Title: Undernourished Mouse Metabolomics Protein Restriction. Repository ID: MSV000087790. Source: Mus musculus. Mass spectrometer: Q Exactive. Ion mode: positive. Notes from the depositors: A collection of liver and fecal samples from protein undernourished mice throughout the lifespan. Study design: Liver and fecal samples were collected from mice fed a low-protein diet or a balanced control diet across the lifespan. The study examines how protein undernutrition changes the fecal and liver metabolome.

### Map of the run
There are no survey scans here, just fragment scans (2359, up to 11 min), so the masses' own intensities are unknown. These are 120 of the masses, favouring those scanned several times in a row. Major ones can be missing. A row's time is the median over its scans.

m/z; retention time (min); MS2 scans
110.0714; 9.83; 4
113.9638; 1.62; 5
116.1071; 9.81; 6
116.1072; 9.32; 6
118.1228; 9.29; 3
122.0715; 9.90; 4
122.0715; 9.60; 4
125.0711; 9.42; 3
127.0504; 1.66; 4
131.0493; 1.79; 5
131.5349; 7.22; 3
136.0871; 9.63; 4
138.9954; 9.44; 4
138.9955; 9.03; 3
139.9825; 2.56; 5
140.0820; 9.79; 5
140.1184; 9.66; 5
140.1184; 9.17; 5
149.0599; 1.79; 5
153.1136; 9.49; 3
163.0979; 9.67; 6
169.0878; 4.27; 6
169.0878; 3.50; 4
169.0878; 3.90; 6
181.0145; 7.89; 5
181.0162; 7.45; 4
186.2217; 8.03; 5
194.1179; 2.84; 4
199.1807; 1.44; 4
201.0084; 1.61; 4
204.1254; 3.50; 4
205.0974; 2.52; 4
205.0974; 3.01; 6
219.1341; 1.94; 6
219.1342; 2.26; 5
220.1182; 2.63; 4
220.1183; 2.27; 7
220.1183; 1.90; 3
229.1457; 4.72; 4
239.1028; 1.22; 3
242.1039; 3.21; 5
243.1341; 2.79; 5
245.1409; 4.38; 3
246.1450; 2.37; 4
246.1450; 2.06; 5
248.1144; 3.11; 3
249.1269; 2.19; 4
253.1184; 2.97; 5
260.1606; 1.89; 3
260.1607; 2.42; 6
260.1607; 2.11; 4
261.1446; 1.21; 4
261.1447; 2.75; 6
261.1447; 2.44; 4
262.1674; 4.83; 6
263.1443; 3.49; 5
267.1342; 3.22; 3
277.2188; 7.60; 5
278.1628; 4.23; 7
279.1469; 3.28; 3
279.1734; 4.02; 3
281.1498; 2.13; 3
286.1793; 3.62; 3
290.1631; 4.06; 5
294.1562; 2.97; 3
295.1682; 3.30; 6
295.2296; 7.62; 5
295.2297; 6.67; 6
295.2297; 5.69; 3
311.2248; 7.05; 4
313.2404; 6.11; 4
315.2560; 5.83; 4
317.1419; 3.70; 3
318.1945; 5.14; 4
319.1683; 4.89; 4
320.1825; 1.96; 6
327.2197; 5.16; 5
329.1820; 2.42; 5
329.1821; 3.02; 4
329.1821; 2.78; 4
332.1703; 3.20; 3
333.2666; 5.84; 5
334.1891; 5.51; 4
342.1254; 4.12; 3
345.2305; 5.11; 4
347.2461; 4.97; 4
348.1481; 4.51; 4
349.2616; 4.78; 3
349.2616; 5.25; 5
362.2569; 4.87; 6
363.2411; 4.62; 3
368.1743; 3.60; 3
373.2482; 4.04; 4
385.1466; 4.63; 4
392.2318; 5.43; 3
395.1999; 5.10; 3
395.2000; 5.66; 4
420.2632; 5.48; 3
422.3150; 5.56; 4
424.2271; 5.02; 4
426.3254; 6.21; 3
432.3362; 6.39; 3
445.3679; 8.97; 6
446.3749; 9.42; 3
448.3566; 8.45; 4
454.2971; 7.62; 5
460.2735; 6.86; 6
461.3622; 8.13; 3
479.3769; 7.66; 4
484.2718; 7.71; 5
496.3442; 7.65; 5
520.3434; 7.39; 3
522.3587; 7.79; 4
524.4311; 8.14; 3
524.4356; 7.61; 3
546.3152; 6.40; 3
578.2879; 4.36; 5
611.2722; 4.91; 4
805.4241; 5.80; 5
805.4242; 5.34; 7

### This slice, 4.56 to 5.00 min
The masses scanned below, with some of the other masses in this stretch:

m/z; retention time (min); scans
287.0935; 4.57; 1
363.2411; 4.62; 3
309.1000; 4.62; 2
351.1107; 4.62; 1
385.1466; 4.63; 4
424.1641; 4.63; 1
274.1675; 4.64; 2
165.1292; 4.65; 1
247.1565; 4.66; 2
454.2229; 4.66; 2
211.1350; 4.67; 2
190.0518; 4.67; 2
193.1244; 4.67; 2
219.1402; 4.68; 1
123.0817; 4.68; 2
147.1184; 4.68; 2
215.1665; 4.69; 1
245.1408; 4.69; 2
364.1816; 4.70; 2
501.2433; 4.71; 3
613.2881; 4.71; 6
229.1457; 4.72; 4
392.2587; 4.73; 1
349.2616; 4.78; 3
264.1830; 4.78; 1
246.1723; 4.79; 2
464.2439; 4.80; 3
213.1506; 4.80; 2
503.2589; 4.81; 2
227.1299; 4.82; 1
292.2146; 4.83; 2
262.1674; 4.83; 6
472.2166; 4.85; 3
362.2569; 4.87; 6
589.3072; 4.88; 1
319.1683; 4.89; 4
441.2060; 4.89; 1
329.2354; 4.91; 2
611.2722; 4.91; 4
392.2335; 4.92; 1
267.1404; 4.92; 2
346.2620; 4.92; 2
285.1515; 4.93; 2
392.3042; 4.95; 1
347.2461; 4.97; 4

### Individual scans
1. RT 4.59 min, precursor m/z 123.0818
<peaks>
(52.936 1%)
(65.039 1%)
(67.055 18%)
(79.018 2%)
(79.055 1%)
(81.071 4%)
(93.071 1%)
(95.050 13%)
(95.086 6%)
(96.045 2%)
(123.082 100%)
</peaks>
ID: Ion C8H11O+, likely [M+H]+ of C8H10O; structure open. This scan alone may not settle the call.
Annotated peaks:
65.039 = C5H5+ loss of C3H6O
67.055 = C5H7+ loss of C3H4O
79.018 = C5H3O+ loss of C3H8
79.055 = C6H7+ loss of C2H4O
81.071 = C6H9+ loss of C2H2O
93.071 = C7H9+ loss of CH2O
95.050 = C6H7O+ loss of C2H4
95.086 = C7H11+ loss of CO
123.082 = C8H11O+ (precursor)
Ranked candidates for C8H10O [M+H]+:
4-Ethylphenol, CCc1ccc(O)cc1: 5%
2-Phenylethanol, OCCc1ccccc1: 3%
2-Ethylphenol, CCc1ccccc1O: 3%
other: 89%

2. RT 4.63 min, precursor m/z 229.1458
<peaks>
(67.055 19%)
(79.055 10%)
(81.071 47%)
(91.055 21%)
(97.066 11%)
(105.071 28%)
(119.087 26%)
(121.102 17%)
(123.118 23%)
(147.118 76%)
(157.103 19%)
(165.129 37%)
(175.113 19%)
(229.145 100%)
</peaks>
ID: Ion formula C12H21O4+; adduct and structure open. This scan alone may not settle the call.
Annotated peaks:
67.055 = C5H7+
79.055 = C6H7+
81.071 = C6H9+
91.055 = C7H7+
97.066 = C6H9O+
105.071 = C8H9+
119.087 = C9H11+
121.102 = C9H13+
123.118 = C9H15+
147.118 = C11H15+
157.103 = C12H13+
165.129 = C11H17O+ loss of CH2O2 + H2O
175.113 = C12H15O+ loss of 3 H2O
229.145 = C12H21O4+ (precursor)

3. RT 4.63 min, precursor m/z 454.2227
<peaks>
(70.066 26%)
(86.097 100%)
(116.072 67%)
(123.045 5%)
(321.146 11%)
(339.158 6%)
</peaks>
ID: Fragments with one fitting formula: 116.072 C5H10NO2+, 86.097 C5H12N+, 70.066 C4H8N+. Often a marker: 86.097 (leucine or isoleucine immonium), 70.066 (proline immonium); isomers are possible.

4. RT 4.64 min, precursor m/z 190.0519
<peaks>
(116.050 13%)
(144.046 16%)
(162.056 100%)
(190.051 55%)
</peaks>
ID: [M+H]+ of C10H7NO3, probably Kynurenic acid, O=C(O)c1cc(=O)c2ccccc2[nH]1.
Annotated peaks:
116.050 = C8H6N+ loss of C2H2O3
144.046 = C9H6NO+ loss of CH2O2
162.056 = C9H8NO2+ loss of CO
190.051 = C10H8NO3+ (precursor)
Ranked candidates for C10H7NO3 [M+H]+:
Kynurenic acid, O=C(O)c1cc(=O)c2ccccc2[nH]1: 79%
8-hydroxy-2-quinolinecarboxylic acid, O=C(O)c1ccc2cccc(O)c2n1: 5%
other: 16%

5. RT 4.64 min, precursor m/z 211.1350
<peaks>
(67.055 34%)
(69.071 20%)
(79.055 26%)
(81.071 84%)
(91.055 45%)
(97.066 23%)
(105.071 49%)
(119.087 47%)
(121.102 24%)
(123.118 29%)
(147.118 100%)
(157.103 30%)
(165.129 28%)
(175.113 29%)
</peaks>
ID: Ion formula C12H19O3+; adduct and structure open. This scan alone may not settle the call.
Annotated peaks:
67.055 = C5H7+
69.071 = C5H9+
79.055 = C6H7+
81.071 = C6H9+
91.055 = C7H7+
97.066 = C6H9O+
105.071 = C8H9+
119.087 = C9H11+ loss of C3H8O3
121.102 = C9H13+ loss of C3H6O3
123.118 = C9H15+ loss of C3H4O3
147.118 = C11H15+ loss of CH2O2 + H2O
157.103 = C12H13+ loss of 3 H2O
165.129 = C11H17O+ loss of CH2O2
175.113 = C12H15O+ loss of 2 H2O

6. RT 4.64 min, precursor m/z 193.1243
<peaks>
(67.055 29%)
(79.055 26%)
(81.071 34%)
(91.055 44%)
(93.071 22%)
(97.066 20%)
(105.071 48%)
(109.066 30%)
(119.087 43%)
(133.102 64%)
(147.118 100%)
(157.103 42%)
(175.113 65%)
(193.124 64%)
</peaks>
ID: Ion formula C12H17O2+; adduct and structure open. Possibly formed in the source.
Annotated peaks:
67.055 = C5H7+
79.055 = C6H7+
81.071 = C6H9+
91.055 = C7H7+
93.071 = C7H9+
97.066 = C6H9O+ loss of C6H8O
105.071 = C8H9+ loss of C4H8O2
109.066 = C7H9O+ loss of C5H8O
119.087 = C9H11+ loss of C3H6O2
133.102 = C10H13+ loss of C2H4O2
147.118 = C11H15+ loss of CH2O2
157.103 = C12H13+ loss of 2 H2O
175.113 = C12H15O+ loss of H2O
193.124 = C12H17O2+ (precursor)

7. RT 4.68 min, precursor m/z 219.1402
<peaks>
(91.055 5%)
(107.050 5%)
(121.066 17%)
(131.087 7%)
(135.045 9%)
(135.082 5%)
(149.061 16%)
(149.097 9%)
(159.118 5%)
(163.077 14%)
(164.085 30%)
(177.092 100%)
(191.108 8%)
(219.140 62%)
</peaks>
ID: Ion formula C14H19O2+; adduct and structure open. This scan alone may not settle the call.
Annotated peaks:
91.055 = C7H7+
107.050 = C7H7O+
121.066 = C8H9O+ loss of C6H10O
131.087 = C10H11+ loss of C4H8O2
135.045 = C8H7O2+ loss of C6H12
135.082 = C9H11O+ loss of C5H8O
149.061 = C9H9O2+ loss of C5H10
149.097 = C10H13O+ loss of C4H6O
159.118 = C12H15+ loss of C2H4O2
163.077 = C10H11O2+ loss of C4H8
177.092 = C11H13O2+ loss of C3H6
191.108 = C12H15O2+ loss of C2H4
219.140 = C14H19O2+ (precursor)
Ranked candidates for C14H18O2 [M+H]+:
2,2,7,7-tetramethyl-3,6-dihydrofuro[3,2-g][1]benzofuran, CC1(C)Cc2ccc3c(c2O1)OC(C)(C)C3: 11%
3,8-dimethyl-2,3,4,7,8,9-hexahydropyrano[2,3-g]chromene, CC1COc2cc3c(cc2C1)OCC(C)C3: 5%
2,2-dimethyl-7-(2-methylprop-2-enoxy)-3H-1-benzofuran, C=C(C)COc1cccc2c1OC(C)(C)C2: 4%
other: 80%

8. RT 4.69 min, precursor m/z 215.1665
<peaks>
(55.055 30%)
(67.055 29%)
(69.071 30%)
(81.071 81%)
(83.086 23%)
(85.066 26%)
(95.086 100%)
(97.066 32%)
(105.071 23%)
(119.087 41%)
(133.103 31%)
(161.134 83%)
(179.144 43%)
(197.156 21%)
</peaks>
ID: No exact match. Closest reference: 12-Hydroxy lauric acid, O=C(O)CCCCCCCCCCCO ([M+H]+ 217.1798), shifted by -2.0157 (-H2). So [M+H]+ of C12H22O3. Reads as two fewer hydrogens (one more ring or double bond). Treat the relationship as a lead only.
Annotated peaks:
55.055 = C4H7+
67.055 = C5H7+
69.071 = C5H9+
81.071 = C6H9+
83.086 = C6H11+
85.066 = C5H9O+
95.086 = C7H11+
97.066 = C6H9O+
105.071 = C8H9+
119.087 = C9H11+
133.103 = C10H13+
161.134 = C12H17+ loss of 3 H2O
179.144 = C12H19O+ loss of 2 H2O
197.156 = C12H21O2+ loss of H2O

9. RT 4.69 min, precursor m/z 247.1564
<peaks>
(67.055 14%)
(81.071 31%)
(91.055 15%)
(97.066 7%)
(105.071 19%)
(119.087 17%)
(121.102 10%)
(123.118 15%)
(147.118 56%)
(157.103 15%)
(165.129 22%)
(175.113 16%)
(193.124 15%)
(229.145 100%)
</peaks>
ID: Ion C12H23O5+, likely [M+H]+ of C12H22O5; structure open.
Annotated peaks:
67.055 = C5H7+
81.071 = C6H9+
91.055 = C7H7+
97.066 = C6H9O+
105.071 = C8H9+
119.087 = C9H11+
121.102 = C9H13+
123.118 = C9H15+
147.118 = C11H15+
157.103 = C12H13+
165.129 = C11H17O+
175.113 = C12H15O+
193.124 = C12H17O2+ loss of 3 H2O
229.145 = C12H21O4+ loss of H2O
Ranked candidates for C12H22O5 [M+H]+:
3-hydroxydodecanedioic acid, O=C(O)CCCCCCCCC(O)CC(=O)O: 43%
6-hydroxydodecanedioic acid, O=C(O)CCCCCC(O)CCCCC(=O)O: 8%
5-hydroxydodecanedioic acid, O=C(O)CCCCCCC(O)CCCC(=O)O: 5%
other: 44%

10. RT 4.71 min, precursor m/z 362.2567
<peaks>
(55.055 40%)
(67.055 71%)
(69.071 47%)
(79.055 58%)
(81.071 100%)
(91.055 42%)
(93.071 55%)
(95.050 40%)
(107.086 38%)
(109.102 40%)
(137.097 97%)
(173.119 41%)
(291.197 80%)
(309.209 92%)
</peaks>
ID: Ion C18H36NO6+, likely [M+NH4]+ of C18H32O6; structure open.
Annotated peaks:
55.055 = C4H7+
67.055 = C5H7+
69.071 = C5H9+
79.055 = C6H7+
81.071 = C6H9+
91.055 = C7H7+
93.071 = C7H9+
95.050 = C6H7O+
107.086 = C8H11+
109.102 = C8H13+
137.097 = C9H13O+
173.119 = C9H17O3+
291.197 = C18H27O3+
309.209 = C18H29O4+ loss of 2 H2O + NH3
Ranked candidates for C18H32O6 [M+NH4]+:
delta14-10-PhytoF, CCC(O)C=CC1OC(C(O)CCCCCCCC(=O)O)CC1O: 12%
delta14-9-PhytoF, CCC(O)C=CC(O)C1CC(O)C(CCCCCCCC(=O)O)O1: 6%
FA 18:2+4O, CCC(O)C1CC(O)C(C=CC(O)CCCCCCCC(=O)O)O1: 6%
delta10-13-PhytoF, CCC1OC(C(O)C=CC(O)CCCCCCCC(=O)O)CC1O: 5%
other: 71%

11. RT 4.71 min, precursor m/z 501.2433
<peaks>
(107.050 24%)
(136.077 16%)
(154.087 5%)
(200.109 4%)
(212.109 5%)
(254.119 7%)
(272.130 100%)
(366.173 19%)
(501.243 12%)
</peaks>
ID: Tentative composition C30H33N2O5+.
Annotated peaks:
107.050 = C7H7O+
136.077 = C8H10NO+
154.087 = C8H12NO2+
200.109 = C13H14NO+
212.109 = C14H14NO+
254.119 = C16H16NO2+
272.130 = C16H18NO3+
366.173 = C22H24NO4+
501.243 = C30H33N2O5+ (precursor)

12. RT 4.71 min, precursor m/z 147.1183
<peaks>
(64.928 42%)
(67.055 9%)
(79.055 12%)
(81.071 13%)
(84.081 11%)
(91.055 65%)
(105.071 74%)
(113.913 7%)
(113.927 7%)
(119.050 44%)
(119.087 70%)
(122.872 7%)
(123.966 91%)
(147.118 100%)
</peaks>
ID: Precursor loses C2H4 to 119.087, C3H6 to 105.071, C4H8 to 91.055, C5H8 to 79.055.

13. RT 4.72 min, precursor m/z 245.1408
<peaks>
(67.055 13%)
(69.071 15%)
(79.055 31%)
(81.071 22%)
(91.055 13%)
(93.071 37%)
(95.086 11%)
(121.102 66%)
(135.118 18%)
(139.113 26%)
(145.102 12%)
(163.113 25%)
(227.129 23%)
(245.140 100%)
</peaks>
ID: Ion formula C12H21O5+; adduct and structure open. This scan alone may not settle the call.
Annotated peaks:
67.055 = C5H7+
69.071 = C5H9+
79.055 = C6H7+
81.071 = C6H9+
91.055 = C7H7+
93.071 = C7H9+
95.086 = C7H11+
121.102 = C9H13+
135.118 = C10H15+
139.113 = C9H15O+
145.102 = C11H13+
163.113 = C11H15O+
227.129 = C12H19O4+ loss of H2O
245.140 = C12H21O5+ (precursor)

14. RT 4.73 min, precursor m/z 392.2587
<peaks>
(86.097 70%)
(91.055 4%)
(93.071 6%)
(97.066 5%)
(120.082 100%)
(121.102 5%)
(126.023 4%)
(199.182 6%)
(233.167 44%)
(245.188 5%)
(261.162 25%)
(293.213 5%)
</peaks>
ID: [M+H]+ of C21H33N3O4; a weak lead is Phe-Leu-Ile, CCC(C)C(NC(=O)C(CC(C)C)NC(=O)C(N)Cc1ccccc1)C(=O)O or something close to it. Likely class: Polypeptides.
Annotated peaks:
86.097 = C5H12N+
91.055 = C7H7+
93.071 = C7H9+
97.066 = C6H9O+
120.082 = C8H10N+
121.102 = C9H13+
199.182 = C11H23N2O+
233.167 = C14H21N2O+
245.188 = C12H25N2O3+
261.162 = C15H21N2O2+
293.213 = C18H29O3+ loss of C3H5N3O

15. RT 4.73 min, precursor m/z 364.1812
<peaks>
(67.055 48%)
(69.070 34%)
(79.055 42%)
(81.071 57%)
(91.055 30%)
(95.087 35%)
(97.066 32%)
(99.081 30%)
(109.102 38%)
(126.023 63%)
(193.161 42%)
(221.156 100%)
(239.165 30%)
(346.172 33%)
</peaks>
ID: Precursor loses H2O to 346.172. Formula candidates: C16H30NO6S+ 0.59. Top candidate: [M+H]+ of C16H29NO6S. Assuming C16H30NO6S+: peaks explained: 346.172 C16H28NO5S+, 239.165 C14H23O3+, 221.156 C14H21O2+, 193.161 C13H21O+, 126.023 C2H8NO3S+, 109.102 C8H13+, 99.081 C6H11O+, 97.066 C6H9O+, 95.087 C7H11+, 91.055 C7H7+, 81.071 C6H9+, 79.055 C6H7+, 69.070 C5H9+, 67.055 C5H7+.

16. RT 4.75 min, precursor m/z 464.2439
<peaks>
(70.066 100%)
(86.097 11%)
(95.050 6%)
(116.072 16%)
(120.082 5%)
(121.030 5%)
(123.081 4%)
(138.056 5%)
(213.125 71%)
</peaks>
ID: Fragments with one fitting formula: 116.072 C5H10NO2+, 86.097 C5H12N+, 70.066 C4H8N+. Often a marker: 70.066 (proline immonium); isomers are possible. Formula candidates: C21H39NO8P+ 0.18.

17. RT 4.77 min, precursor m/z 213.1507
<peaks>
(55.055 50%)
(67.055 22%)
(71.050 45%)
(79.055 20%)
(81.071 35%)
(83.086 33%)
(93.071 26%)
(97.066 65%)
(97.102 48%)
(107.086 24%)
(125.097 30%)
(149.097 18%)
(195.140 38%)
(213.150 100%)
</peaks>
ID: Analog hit: FA 18:1;O2 | [M+H-H2O]+ | delta -84.0939 | -C6H12. That gives C12H21O3+. The link is tentative.
Annotated peaks:
55.055 = C4H7+
67.055 = C5H7+
71.050 = C4H7O+
79.055 = C6H7+
81.071 = C6H9+
83.086 = C6H11+
93.071 = C7H9+
97.066 = C6H9O+
97.102 = C7H13+
107.086 = C8H11+
125.097 = C8H13O+ loss of C4H8O2
195.140 = C12H19O2+ loss of H2O
213.150 = C12H21O3+ (precursor)

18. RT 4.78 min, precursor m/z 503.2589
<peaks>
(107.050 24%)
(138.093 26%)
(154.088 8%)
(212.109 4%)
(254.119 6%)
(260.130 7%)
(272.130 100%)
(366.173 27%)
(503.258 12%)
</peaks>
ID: Tentative composition C30H35N2O5+.
Annotated peaks:
107.050 = C7H7O+
138.093 = C8H12NO+
154.088 = C8H12NO2+
212.109 = C14H14NO+
254.119 = C16H16NO2+
260.130 = C15H18NO3+
272.130 = C16H18NO3+
366.173 = C22H24NO4+
503.258 = C30H35N2O5+ (precursor)

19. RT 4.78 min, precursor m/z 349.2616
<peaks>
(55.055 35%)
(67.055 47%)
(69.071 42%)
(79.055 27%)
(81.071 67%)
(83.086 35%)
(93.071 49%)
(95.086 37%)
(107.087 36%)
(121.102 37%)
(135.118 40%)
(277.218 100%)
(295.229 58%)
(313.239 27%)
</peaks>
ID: Formula only (level 4): C18H36O6, [M+H]+.
Annotated peaks:
55.055 = C4H7+
67.055 = C5H7+
69.071 = C5H9+
79.055 = C6H7+
81.071 = C6H9+
83.086 = C6H11+
93.071 = C7H9+
95.086 = C7H11+
107.087 = C8H11+
121.102 = C9H13+
135.118 = C10H15+
277.218 = C18H29O2+
295.229 = C18H31O3+ loss of 3 H2O
313.239 = C18H33O4+ loss of 2 H2O

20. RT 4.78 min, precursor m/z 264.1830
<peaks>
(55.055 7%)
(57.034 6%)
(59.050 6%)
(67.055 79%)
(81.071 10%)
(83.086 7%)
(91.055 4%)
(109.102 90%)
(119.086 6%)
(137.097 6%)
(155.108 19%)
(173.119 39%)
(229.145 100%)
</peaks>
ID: Tentatively the lipid MG 9:1;O (C12H22O5, [M+NH4]+). This scan alone may not settle the call.
Annotated peaks:
55.055 = C4H7+
57.034 = C3H5O+
59.050 = C3H7O+
67.055 = C5H7+
81.071 = C6H9+
83.086 = C6H11+
91.055 = C7H7+
109.102 = C8H13+
119.086 = C9H11+
137.097 = C9H13O+
155.108 = C9H15O2+
173.119 = C9H17O3+ loss of C3H9NO2
229.145 = C12H21O4+ loss of H2O + NH3

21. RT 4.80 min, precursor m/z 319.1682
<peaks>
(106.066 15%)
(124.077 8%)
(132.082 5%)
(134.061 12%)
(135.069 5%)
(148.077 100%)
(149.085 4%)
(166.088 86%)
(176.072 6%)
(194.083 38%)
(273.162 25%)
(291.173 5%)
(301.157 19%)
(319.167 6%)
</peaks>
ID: Ion C17H23N2O4+, likely [M+H]+ of C17H22N2O4; structure open.
Annotated peaks:
106.066 = C7H8N+
124.077 = C7H10NO+
132.082 = C9H10N+
134.061 = C8H8NO+
148.077 = C9H10NO+
166.088 = C9H12NO2+
176.072 = C10H10NO2+
194.083 = C10H12NO3+
273.162 = C16H21N2O2+ loss of CH2O2
291.173 = C16H23N2O3+ loss of CO
301.157 = C17H21N2O3+ loss of H2O
319.167 = C17H23N2O4+ (precursor)

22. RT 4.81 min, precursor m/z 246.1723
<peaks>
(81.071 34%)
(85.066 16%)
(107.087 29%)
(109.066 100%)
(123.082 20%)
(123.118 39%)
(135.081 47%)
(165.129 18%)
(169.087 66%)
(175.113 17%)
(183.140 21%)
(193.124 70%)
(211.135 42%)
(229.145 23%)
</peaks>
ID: Ion formula C12H24NO4+; adduct and structure open. This ion alone may not settle the call.
Annotated peaks:
81.071 = C6H9+
85.066 = C5H9O+
107.087 = C8H11+
109.066 = C7H9O+
123.082 = C8H11O+
123.118 = C9H15+
135.081 = C9H11O+
165.129 = C11H17O+
169.087 = C9H13O3+
175.113 = C12H15O+
183.140 = C11H19O2+ loss of CH5NO2
193.124 = C12H17O2+ loss of 2 H2O + NH3
211.135 = C12H19O3+ loss of H2O + NH3
229.145 = C12H21O4+ loss of NH3

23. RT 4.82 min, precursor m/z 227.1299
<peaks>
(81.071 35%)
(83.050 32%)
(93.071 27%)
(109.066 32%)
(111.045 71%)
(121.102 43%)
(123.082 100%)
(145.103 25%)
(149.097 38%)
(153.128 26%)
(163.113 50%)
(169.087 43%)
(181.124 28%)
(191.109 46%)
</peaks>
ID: Ion C12H19O4+, likely [M+H]+ of C12H18O4; structure open. This scan alone may not settle the call.
Annotated peaks:
81.071 = C6H9+
83.050 = C5H7O+
93.071 = C7H9+
109.066 = C7H9O+
111.045 = C6H7O2+
121.102 = C9H13+
123.082 = C8H11O+
145.103 = C11H13+
149.097 = C10H13O+ loss of C2H6O3
153.128 = C10H17O+ loss of C2H2O3
163.113 = C11H15O+ loss of CH2O2 + H2O
169.087 = C9H13O3+ loss of C3H6O
181.124 = C11H17O2+ loss of CH2O2
191.109 = C12H15O2+ loss of 2 H2O

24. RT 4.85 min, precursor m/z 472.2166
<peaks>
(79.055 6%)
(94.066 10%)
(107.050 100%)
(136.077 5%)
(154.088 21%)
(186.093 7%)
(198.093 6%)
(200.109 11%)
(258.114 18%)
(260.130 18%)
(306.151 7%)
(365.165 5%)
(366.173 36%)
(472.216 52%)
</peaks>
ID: Tentative composition C22H34NO10+. This scan alone may not settle the call.
Annotated peaks:
79.055 = C6H7+
107.050 = C7H7O+
154.088 = C8H12NO2+
186.093 = C12H12NO+
198.093 = C13H12NO+
200.109 = C13H14NO+
258.114 = C15H16NO3+
260.130 = C15H18NO3+
306.151 = C20H20NO2+
365.165 = C19H25O7+
472.216 = C22H34NO10+ (precursor)

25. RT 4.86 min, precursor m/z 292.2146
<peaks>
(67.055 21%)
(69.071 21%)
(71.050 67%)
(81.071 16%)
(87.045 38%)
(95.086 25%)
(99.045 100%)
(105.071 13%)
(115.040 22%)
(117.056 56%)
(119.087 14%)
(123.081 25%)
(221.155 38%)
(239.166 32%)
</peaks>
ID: Tentatively the lipid FA 14:1;O3 (C14H26O5, [M+NH4]+).
Annotated peaks:
67.055 = C5H7+
69.071 = C5H9+
71.050 = C4H7O+
81.071 = C6H9+
87.045 = C4H7O2+
95.086 = C7H11+
99.045 = C5H7O2+
105.071 = C8H9+
115.040 = C5H7O3+
117.056 = C5H9O3+
119.087 = C9H11+
123.081 = C8H11O+
221.155 = C14H21O2+
239.166 = C14H23O3+ loss of 2 H2O + NH3

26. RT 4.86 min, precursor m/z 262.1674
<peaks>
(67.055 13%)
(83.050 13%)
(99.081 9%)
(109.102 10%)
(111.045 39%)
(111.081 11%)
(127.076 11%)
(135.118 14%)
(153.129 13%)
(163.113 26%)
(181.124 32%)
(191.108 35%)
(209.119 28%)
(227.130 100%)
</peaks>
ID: [M+NH4]+ of C12H20O5. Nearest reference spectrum 4-Oxododecanedioic acid, O=C(O)CCC(=O)CCCCCCCC(=O)O; the fit is partial, so an isomer is as likely.
Annotated peaks:
83.050 = C5H7O+
109.102 = C8H13+
111.045 = C6H7O2+
111.081 = C7H11O+
135.118 = C10H15+
153.129 = C10H17O+
163.113 = C11H15O+
181.124 = C11H17O2+
191.108 = C12H15O2+
209.119 = C12H17O3+ loss of 2 H2O + NH3
227.130 = C12H19O4+ loss of H2O + NH3

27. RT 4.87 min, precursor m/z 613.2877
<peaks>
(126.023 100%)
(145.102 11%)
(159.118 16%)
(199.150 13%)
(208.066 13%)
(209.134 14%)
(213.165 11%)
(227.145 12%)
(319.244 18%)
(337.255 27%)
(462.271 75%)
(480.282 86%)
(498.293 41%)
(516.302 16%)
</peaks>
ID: [M+NH4]+ of C26H45NO10S2; a weak lead is 3-Sulfocholyltaurine, CC(CCC(=O)NCCS(=O)(=O)O)C1CCC2C3C(O)CC4CC(OS(=O)(=O)O)CCC4(C)C3CC(O)C12C or something close to it.
Annotated peaks:
126.023 = C2H8NO3S+
145.102 = C11H13+
159.118 = C12H15+
199.150 = C15H19+
208.066 = C7H14NO4S+
213.165 = C16H21+
227.145 = C16H19O+
498.293 = C23H48NO6S2+
516.302 = C26H46NO7S+ loss of H3NO3S
Ranked candidates for C26H45NO10S2 [M+NH4]+:
3-Sulfocholyltaurine, CC(CCC(=O)NCCS(=O)(=O)O)C1CCC2C3C(O)CC4CC(OS(=O)(=O)O)CCC4(C)C3CC(O)C12C: 26%
CC(CCC(=O)NCCS(=O)(=O)O)C1CCC2C3C(OS(=O)(=O)O)CC4CC(O)CCC4(C)C3CC(O)C12C: 16%
other: 58%

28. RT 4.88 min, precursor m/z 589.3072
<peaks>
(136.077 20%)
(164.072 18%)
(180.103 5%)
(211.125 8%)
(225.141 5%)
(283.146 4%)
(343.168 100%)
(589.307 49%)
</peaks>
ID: [M+H]+ of C33H40N4O6; best candidate, uncertain: C=CC1=C(C)C(CC2=NC(=Cc3[nH]c(CC4NC(=O)C(C)=C4CC)c(C)c3CCC(=O)O)C(CCC(=O)O)=C2C)NC1=O.
Annotated peaks:
136.077 = C8H10NO+
164.072 = C9H10NO2+
180.103 = C10H14NO2+
211.125 = C14H15N2+
225.141 = C15H17N2+
283.146 = C17H19N2O2+
589.307 = C33H41N4O6+ (precursor)
Ranked candidates for C33H40N4O6 [M+H]+:
C=CC1=C(C)C(CC2=NC(=Cc3[nH]c(CC4NC(=O)C(C)=C4CC)c(C)c3CCC(=O)O)C(CCC(=O)O)=C2C)NC1=O: 64%
other: 36%

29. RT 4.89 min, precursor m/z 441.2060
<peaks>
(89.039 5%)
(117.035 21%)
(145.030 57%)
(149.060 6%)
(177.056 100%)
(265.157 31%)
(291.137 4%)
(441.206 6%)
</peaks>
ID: C24H28N2O6, [M+H]+: Diferuloyl putrescine or an isomer (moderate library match). COc1cc(C=CC(=O)NCCCCNC(=O)C=Cc2ccc(O)c(OC)c2)ccc1O.
Annotated peaks:
117.035 = C8H5O+
145.030 = C9H5O2+
149.060 = C9H9O2+
177.056 = C10H9O3+
265.157 = C14H21N2O3+
441.206 = C24H29N2O6+ (precursor)

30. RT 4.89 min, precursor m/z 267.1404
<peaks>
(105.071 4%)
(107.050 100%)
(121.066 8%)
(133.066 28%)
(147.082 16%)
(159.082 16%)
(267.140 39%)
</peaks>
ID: Tentative composition C18H19O2+.
Annotated peaks:
105.071 = C8H9+
107.050 = C7H7O+
121.066 = C8H9O+
133.066 = C9H9O+
147.082 = C10H11O+
159.082 = C11H11O+
267.140 = C18H19O2+ (precursor)
Ranked candidates for C18H22O4 [M+H-2H2O]+:
Enterodiol, OCC(Cc1cccc(O)c1)C(CO)Cc1cccc(O)c1: 20%
other: 80%

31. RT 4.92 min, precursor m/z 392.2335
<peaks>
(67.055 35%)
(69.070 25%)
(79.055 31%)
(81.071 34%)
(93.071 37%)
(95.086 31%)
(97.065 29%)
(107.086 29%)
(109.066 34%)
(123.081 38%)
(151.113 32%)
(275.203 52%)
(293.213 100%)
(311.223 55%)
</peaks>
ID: Fragments with one fitting formula: 69.070 C5H9+.

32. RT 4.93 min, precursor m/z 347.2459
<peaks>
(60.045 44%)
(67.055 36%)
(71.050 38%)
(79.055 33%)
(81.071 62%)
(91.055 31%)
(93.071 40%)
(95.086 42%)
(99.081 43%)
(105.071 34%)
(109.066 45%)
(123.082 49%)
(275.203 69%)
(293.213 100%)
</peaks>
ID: Ion C18H35O6+, likely [M+H]+ of C18H34O6; structure open.
Annotated peaks:
67.055 = C5H7+
71.050 = C4H7O+
79.055 = C6H7+
81.071 = C6H9+
91.055 = C7H7+
93.071 = C7H9+
95.086 = C7H11+
99.081 = C6H11O+
105.071 = C8H9+
109.066 = C7H9O+
123.082 = C8H11O+
275.203 = C18H27O2+
293.213 = C18H29O3+ loss of 3 H2O

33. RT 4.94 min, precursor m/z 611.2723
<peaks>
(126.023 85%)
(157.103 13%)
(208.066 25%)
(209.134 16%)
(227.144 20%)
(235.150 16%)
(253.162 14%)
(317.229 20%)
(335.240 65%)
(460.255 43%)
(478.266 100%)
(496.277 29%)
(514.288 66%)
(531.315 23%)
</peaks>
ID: Ion C26H47N2O10S2+, likely [M+NH4]+ of C26H43NO10S2; structure open. This scan alone may not settle the call.
Annotated peaks:
126.023 = C2H8NO3S+
157.103 = C12H13+
208.066 = C7H14NO4S+
227.144 = C16H19O+
496.277 = C23H46NO6S2+
514.288 = C26H44NO7S+ loss of H3NO3S
531.315 = C26H47N2O7S+ loss of SO3

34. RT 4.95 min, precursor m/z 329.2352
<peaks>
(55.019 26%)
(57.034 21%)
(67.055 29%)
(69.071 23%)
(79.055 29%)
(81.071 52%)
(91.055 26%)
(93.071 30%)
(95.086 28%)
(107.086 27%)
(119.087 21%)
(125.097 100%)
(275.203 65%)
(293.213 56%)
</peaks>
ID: Comes out with scan 32, and together they fit one molecule, C18H34O6, as [M+H]+ there and [M+H-H2O]+ here. That would make the ion C18H33O5+.
Annotated peaks:
55.019 = C3H3O+
57.034 = C3H5O+
67.055 = C5H7+
69.071 = C5H9+
79.055 = C6H7+
81.071 = C6H9+
91.055 = C7H7+
93.071 = C7H9+
95.086 = C7H11+
107.086 = C8H11+
119.087 = C9H11+
125.097 = C8H13O+
275.203 = C18H27O2+ loss of 3 H2O
293.213 = C18H29O3+ loss of 2 H2O

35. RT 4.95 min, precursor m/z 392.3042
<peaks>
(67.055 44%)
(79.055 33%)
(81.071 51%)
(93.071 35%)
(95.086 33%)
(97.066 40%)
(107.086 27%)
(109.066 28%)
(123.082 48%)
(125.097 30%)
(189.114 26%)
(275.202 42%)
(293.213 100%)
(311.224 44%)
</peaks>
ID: Tentative composition C20H42NO6+.
Annotated peaks:
67.055 = C5H7+
79.055 = C6H7+
81.071 = C6H9+
93.071 = C7H9+
95.086 = C7H11+
97.066 = C6H9O+
107.086 = C8H11+
109.066 = C7H9O+
123.082 = C8H11O+
125.097 = C8H13O+
189.114 = C9H17O4+
275.202 = C18H27O2+
293.213 = C18H29O3+
311.224 = C18H31O4+

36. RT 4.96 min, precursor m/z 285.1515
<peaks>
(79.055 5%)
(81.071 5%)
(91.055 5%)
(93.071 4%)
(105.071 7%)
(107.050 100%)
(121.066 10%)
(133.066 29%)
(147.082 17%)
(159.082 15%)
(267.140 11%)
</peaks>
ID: Ion formula C18H21O3+; adduct and structure open.
Annotated peaks:
79.055 = C6H7+
81.071 = C6H9+
91.055 = C7H7+
93.071 = C7H9+
105.071 = C8H9+
107.050 = C7H7O+
121.066 = C8H9O+
133.066 = C9H9O+
147.082 = C10H11O+
159.082 = C11H11O+
267.140 = C18H19O2+ loss of H2O

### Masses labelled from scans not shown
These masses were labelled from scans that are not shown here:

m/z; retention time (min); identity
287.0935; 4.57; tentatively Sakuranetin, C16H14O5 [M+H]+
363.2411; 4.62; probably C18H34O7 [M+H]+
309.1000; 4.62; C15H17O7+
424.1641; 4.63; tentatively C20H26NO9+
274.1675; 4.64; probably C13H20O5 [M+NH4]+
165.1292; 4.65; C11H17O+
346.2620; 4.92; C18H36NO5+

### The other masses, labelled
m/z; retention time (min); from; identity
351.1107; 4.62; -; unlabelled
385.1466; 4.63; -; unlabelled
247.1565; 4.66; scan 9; probably C12H22O5 [M+H]+
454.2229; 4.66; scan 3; unlabelled
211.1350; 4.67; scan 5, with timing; probably [M+H-2H2O]+ of the molecule that gives 247.1565 (C12H22O5)
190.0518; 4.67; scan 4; likely Kynurenic acid, C10H7NO3 [M+H]+
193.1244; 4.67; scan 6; C12H17O2+
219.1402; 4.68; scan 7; probably C14H19O2+
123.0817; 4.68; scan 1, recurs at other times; probably C8H10O [M+H]+ (perhaps background, or a peak's tail)
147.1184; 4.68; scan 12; unlabelled
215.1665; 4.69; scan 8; probably C12H22O3 [M+H]+
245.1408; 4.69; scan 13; probably C12H21O5+
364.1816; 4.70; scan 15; unlabelled
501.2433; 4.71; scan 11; tentatively C30H33N2O5+
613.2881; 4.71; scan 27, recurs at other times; tentatively 3-Sulfocholyltaurine or an isomer, C26H45NO10S2 [M+NH4]+ (perhaps background, or a peak's tail)
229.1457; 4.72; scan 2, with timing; probably [M+H-H2O]+ of the molecule that gives 264.1830 (tentatively MG 9:1;O)
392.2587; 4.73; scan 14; tentatively Phe-Leu-Ile or an isomer, C21H33N3O4 [M+H]+
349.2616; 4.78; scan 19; probably C18H36O6 [M+H]+
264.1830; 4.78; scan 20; tentatively MG 9:1;O, C12H22O5 [M+NH4]+
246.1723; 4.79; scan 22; probably C12H24NO4+
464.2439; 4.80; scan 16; unlabelled
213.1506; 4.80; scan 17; C12H21O3+
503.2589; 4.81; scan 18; tentatively C30H35N2O5+
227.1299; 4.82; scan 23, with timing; probably [M+H-H2O]+ of the molecule that gives 262.1674 (tentatively 4-Oxododecanedioic acid or an isomer)
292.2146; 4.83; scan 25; tentatively FA 14:1;O3, C14H26O5 [M+NH4]+
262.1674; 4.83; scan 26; tentatively 4-Oxododecanedioic acid or an isomer, C12H20O5 [M+NH4]+
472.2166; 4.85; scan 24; tentatively C22H34NO10+
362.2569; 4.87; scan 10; probably C18H32O6 [M+NH4]+
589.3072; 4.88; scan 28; tentatively C=CC1=C(C)C(CC2=NC(=Cc3[nH]c(CC4NC(=O)C(C)=C4CC)c(C)c3CCC(=O)O)C(CCC(=O)O)=C2C)NC1=O, C33H40N4O6 [M+H]+
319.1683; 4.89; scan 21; probably C17H22N2O4 [M+H]+
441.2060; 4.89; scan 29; tentatively Diferuloyl putrescine or an isomer, C24H28N2O6 [M+H]+
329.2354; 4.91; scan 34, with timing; probably [M+H-H2O]+ of the molecule that gives 347.2461 (C18H34O6)
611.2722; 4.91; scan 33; probably C26H43NO10S2 [M+NH4]+
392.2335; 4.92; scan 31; unlabelled
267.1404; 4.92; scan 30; tentatively C18H19O2+
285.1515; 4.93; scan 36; C18H21O3+
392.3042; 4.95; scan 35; tentatively C20H42NO6+
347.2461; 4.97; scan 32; probably C18H34O6 [M+H]+

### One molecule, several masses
- At 4.66 min, 2 masses probably come from one molecule, C12H22O5: 247.1565 [M+H]+ and 211.1350 [M+H-2H2O]+.
- At 4.78 min, 2 masses probably come from one molecule, tentatively MG 9:1;O (C12H22O5): 264.1830 [M+NH4]+ and 229.1457 [M+H-H2O]+.
- At 4.83 min, 2 masses probably come from one molecule, tentatively 4-Oxododecanedioic acid or an isomer (C12H20O5): 262.1674 [M+NH4]+ and 227.1299 [M+H-H2O]+.
- At 4.97 min, 2 masses probably come from one molecule, C18H34O6: 347.2461 [M+H]+ and 329.2354 [M+H-H2O]+.